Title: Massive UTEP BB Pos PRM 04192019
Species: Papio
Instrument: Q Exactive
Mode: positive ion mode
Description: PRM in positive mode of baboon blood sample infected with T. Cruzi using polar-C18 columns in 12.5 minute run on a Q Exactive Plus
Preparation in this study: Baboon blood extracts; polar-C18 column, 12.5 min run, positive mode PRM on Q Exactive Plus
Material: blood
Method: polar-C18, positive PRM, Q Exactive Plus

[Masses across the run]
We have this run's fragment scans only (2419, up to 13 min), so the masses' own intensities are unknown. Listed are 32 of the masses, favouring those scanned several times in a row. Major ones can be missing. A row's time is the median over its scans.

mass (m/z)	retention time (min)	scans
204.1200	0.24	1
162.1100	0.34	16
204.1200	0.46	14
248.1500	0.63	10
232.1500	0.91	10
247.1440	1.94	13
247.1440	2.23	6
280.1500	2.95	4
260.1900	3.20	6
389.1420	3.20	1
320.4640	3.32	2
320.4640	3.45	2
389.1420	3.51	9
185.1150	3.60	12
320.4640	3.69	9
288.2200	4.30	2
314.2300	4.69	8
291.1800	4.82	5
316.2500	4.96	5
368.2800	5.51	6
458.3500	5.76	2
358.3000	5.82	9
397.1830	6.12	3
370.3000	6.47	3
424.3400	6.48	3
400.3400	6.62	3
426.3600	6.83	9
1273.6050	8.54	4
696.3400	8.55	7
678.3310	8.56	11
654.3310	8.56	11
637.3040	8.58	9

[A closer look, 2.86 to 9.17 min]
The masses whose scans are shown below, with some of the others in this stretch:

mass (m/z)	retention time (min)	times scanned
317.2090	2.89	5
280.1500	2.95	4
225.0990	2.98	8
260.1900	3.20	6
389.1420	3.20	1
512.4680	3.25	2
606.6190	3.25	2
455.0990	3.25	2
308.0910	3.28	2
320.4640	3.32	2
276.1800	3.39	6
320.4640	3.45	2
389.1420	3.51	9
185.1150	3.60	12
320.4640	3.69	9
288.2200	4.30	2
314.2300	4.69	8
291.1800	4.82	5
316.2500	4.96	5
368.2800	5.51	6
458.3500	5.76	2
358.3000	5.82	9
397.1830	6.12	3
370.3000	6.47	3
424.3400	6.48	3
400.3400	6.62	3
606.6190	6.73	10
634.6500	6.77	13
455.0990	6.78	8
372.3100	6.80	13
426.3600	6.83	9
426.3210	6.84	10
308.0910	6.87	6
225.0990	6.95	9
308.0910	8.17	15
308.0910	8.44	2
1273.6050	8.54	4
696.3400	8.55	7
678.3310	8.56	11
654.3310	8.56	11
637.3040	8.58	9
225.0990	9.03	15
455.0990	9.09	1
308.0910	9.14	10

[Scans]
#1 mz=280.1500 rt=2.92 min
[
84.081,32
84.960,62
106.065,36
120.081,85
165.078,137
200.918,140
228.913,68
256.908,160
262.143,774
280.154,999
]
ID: Likely inorganic or metal-containing ion. This scan alone may not settle the call.

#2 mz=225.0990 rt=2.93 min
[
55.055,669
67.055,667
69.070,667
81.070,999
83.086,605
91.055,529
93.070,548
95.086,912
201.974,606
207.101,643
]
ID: Low-mass fragments fit 95.086 C7H11+, 93.070 C7H9+, 91.055 C7H7+, 83.086 C6H11+, 81.070 C6H9+, 69.070 C5H9+, 67.055 C5H7+, 55.055 C4H7+. Candidate ion formulas, none certain: C9H13N4O3+, score 0.15.

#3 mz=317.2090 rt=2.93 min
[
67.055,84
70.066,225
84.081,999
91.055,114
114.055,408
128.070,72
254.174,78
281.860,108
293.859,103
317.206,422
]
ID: Best ion formula, uncertain: C15H29N2O5+. This scan alone may not settle the call.
Annotated peaks: 67.055: C5H7+; 70.066: C4H8N+; 84.081: C5H10N+; 91.055: C7H7+; 114.055: C5H8NO2+; 128.070: C6H10NO2+ (C9H19NO3 lost); 254.174: C14H24NO3+ (CH5NO2 lost); 317.206: C15H29N2O5+ (precursor)
Structure candidates for C15H28N2O5 [M+H]+, most likely first: 9-[[(5S)-5-amino-5-carboxypentyl]amino]-9-oxononanoic acid, NC(CCCCNC(=O)CCCCCCCC(=O)O)C(=O)O, p=25%; 9-[[(1S)-5-amino-1-carboxypentyl]amino]-9-oxononanoic acid, NCCCCC(NC(=O)CCCCCCCC(=O)O)C(=O)O (in silico), p=6%; not listed, p=69%

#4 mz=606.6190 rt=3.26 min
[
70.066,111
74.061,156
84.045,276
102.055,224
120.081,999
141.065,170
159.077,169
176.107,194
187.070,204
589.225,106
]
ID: Candidate ion formulas, none certain: C40H80NO2+, score 0.53. Assuming C40H80NO2+: peaks explained: 120.081 C8H10N+, 102.055 C4H8NO2+, 84.045 C4H6NO+, 74.061 C3H8NO+, 70.066 C4H8N+.

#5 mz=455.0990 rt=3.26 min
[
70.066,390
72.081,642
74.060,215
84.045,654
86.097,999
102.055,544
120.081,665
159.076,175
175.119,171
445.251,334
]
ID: Low-mass fragments fit 102.055 C4H8NO2+, 86.097 C5H12N+, 84.045 C4H6NO+, 74.060 C3H8NO+, 72.081 C4H10N+, 70.066 C4H8N+.

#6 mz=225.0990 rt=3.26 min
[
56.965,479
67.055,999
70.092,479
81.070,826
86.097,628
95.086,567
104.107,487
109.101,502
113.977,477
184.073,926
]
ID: Low-mass fragments fit 109.101 C8H13+, 104.107 C5H14NO+, 95.086 C7H11+, 86.097 C5H12N+, 81.070 C6H9+, 67.055 C5H7+. Candidate ion formulas, none certain: C9H13N4O3+, score 0.17.

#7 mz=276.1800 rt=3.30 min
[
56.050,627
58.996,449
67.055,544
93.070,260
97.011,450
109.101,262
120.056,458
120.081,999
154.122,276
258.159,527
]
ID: Low-mass fragments fit 120.081 C8H10N+, 109.101 C8H13+, 93.070 C7H9+, 67.055 C5H7+, 56.050 C3H6N+. Candidate ion formulas, none certain: C17H26NS+, score 0.10.

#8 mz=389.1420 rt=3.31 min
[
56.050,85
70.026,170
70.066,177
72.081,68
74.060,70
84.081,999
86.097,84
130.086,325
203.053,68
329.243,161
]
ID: Low-mass fragments fit 86.097 C5H12N+, 84.081 C5H10N+, 74.060 C3H8NO+, 72.081 C4H10N+, 70.066 C4H8N+, 56.050 C3H6N+.

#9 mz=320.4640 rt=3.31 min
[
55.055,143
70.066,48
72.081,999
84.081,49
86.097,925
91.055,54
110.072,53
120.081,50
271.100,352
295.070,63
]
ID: Low-mass fragments fit 91.055 C7H7+, 86.097 C5H12N+, 72.081 C4H10N+, 55.055 C4H7+.

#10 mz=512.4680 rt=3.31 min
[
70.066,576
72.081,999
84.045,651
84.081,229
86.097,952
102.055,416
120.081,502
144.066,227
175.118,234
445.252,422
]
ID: Low-mass fragments fit 144.066 C6H10NO3+, 120.081 C8H10N+, 102.055 C4H8NO2+, 86.097 C5H12N+, 84.081 C5H10N+, 84.045 C4H6NO+, 72.081 C4H10N+, 70.066 C4H8N+. Candidate ion formulas, none certain: C31H62NO4+, score 0.30.

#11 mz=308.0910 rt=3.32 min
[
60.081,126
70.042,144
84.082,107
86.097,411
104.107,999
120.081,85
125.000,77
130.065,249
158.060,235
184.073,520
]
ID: Candidate ion formulas, none certain: C18H14NO4+, score 0.65; C10H18N3O6S+, score 0.19. Assuming C18H14NO4+: fragments: 158.060 C10H8NO+, 130.065 C9H8N+.

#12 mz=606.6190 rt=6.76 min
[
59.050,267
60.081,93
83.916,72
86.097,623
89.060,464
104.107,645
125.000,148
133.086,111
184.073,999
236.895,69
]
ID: Low-mass fragments fit 104.107 C5H14NO+, 89.060 C4H9O2+, 86.097 C5H12N+, 60.081 C3H10N+, 59.050 C3H7O+.

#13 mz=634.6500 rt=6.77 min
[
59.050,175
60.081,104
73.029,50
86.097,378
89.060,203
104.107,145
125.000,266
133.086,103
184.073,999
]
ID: Low-mass fragments fit 104.107 C5H14NO+, 89.060 C4H9O2+, 86.097 C5H12N+, 60.081 C3H10N+, 59.050 C3H7O+.

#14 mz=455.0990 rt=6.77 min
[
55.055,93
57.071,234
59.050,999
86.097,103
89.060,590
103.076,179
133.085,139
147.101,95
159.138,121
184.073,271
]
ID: Low-mass fragments fit 89.060 C4H9O2+, 86.097 C5H12N+, 59.050 C3H7O+, 57.071 C4H9+, 55.055 C4H7+.

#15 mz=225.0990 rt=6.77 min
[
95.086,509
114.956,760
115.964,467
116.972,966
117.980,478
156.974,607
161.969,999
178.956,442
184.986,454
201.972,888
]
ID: Likely inorganic or metal-containing ion. This scan alone may not settle the call.

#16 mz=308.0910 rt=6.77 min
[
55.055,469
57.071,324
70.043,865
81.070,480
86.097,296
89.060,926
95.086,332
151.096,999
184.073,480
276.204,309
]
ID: Low-mass fragments fit 95.086 C7H11+, 89.060 C4H9O2+, 86.097 C5H12N+, 81.070 C6H9+, 57.071 C4H9+, 55.055 C4H7+.

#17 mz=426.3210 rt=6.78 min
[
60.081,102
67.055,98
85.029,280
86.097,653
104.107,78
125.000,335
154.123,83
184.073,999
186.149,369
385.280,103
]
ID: Low-mass fragments fit 104.107 C5H14NO+, 86.097 C5H12N+, 85.029 C4H5O2+, 67.055 C5H7+, 60.081 C3H10N+.

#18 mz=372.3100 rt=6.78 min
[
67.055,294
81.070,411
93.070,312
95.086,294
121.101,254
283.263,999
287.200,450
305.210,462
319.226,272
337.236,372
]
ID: Best ion formula, uncertain: C21H42NO4+.
Annotated peaks: 67.055: C5H7+; 81.070: C6H9+; 93.070: C7H9+; 95.086: C7H11+; 121.101: C9H13+; 283.263: C18H35O2+ (C3H7NO2 lost)

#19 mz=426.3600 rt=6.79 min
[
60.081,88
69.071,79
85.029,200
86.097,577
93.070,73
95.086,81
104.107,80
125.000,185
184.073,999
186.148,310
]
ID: Low-mass fragments fit 104.107 C5H14NO+, 95.086 C7H11+, 93.070 C7H9+, 86.097 C5H12N+, 85.029 C4H5O2+, 69.071 C5H9+, 60.081 C3H10N+.

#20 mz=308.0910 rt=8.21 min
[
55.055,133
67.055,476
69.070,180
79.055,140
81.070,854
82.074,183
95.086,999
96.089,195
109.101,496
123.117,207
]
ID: Precursor ion composition C18H14NO4+; no structure assigned.
Annotated peaks: 55.055: C4H7+; 67.055: C5H7+; 79.055: C6H7+

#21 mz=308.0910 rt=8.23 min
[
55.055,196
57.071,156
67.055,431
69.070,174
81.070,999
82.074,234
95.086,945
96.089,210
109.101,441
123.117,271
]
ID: Precursor ion composition C18H14NO4+; no structure assigned.
Annotated peaks: 55.055: C4H7+; 67.055: C5H7+

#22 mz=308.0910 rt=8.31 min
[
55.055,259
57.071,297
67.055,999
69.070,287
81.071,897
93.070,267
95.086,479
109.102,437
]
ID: Formula only (level 4): ion C18H14NO4+; adduct uncertain.
Annotated peaks: 55.055: C4H7+; 67.055: C5H7+

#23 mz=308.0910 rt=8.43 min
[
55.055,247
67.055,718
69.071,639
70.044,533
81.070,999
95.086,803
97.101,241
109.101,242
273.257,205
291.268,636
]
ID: Formula only (level 4): ion C18H14NO4+; adduct uncertain.
Annotated peaks: 55.055: C4H7+; 67.055: C5H7+

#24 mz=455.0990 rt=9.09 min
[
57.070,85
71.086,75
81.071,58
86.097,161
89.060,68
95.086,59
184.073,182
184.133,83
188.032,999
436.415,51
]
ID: Low-mass fragments fit 95.086 C7H11+, 89.060 C4H9O2+, 86.097 C5H12N+, 81.071 C6H9+, 71.086 C5H11+, 57.070 C4H9+.

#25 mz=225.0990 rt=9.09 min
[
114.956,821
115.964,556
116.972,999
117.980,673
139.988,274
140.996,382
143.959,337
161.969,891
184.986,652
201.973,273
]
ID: Likely inorganic or metal-containing ion. This scan alone may not settle the call.

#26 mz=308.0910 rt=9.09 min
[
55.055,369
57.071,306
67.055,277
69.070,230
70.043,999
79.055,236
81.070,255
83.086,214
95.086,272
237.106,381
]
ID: Best ion formula, uncertain: C18H14NO4+. This scan alone may not settle the call.

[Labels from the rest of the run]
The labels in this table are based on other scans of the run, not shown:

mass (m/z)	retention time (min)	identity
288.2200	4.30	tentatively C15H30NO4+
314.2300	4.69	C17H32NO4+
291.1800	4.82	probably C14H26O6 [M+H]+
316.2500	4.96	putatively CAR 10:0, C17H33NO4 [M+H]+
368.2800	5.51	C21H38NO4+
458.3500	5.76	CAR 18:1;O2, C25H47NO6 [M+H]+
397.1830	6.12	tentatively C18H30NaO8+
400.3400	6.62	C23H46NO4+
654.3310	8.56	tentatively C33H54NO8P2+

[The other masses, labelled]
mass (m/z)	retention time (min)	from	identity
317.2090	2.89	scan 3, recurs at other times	tentatively C15H29N2O5+ (perhaps background, or a peak's tail)
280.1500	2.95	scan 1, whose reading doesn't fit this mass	unknown
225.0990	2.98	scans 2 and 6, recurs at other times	unknown (perhaps background, or a peak's tail)
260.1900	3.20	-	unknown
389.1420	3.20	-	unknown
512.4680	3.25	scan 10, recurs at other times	unknown (perhaps background, or a peak's tail)
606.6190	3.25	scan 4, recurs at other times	unknown (perhaps background, or a peak's tail)
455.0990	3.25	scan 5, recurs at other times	unknown (perhaps background, or a peak's tail)
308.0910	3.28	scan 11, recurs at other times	unknown (perhaps background, or a peak's tail)
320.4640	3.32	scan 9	unknown
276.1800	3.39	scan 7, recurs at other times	unknown (perhaps background, or a peak's tail)
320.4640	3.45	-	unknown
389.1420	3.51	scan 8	unknown
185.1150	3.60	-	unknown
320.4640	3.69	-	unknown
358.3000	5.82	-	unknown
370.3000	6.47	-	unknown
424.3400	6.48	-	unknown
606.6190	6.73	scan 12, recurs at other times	unknown (perhaps background, or a peak's tail)
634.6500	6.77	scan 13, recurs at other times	unknown (perhaps background, or a peak's tail)
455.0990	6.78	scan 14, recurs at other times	unknown (perhaps background, or a peak's tail)
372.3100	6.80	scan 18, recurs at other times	tentatively C21H42NO4+ (perhaps background, or a peak's tail)
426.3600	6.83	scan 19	unknown
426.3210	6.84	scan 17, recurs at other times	unknown (perhaps background, or a peak's tail)
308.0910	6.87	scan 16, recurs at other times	unknown (perhaps background, or a peak's tail)
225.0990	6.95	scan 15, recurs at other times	probably an inorganic or metal-containing ion (perhaps background, or a peak's tail)
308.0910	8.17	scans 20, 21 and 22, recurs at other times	C18H14NO4+ (perhaps background, or a peak's tail)
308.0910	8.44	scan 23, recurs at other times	C18H14NO4+ (perhaps background, or a peak's tail)
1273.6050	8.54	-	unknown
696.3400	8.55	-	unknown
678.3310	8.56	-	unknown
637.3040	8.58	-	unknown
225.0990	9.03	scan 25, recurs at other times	probably an inorganic or metal-containing ion (perhaps background, or a peak's tail)
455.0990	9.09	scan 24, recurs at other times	unknown (perhaps background, or a peak's tail)
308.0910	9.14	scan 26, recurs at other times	tentatively C18H14NO4+ (perhaps background, or a peak's tail)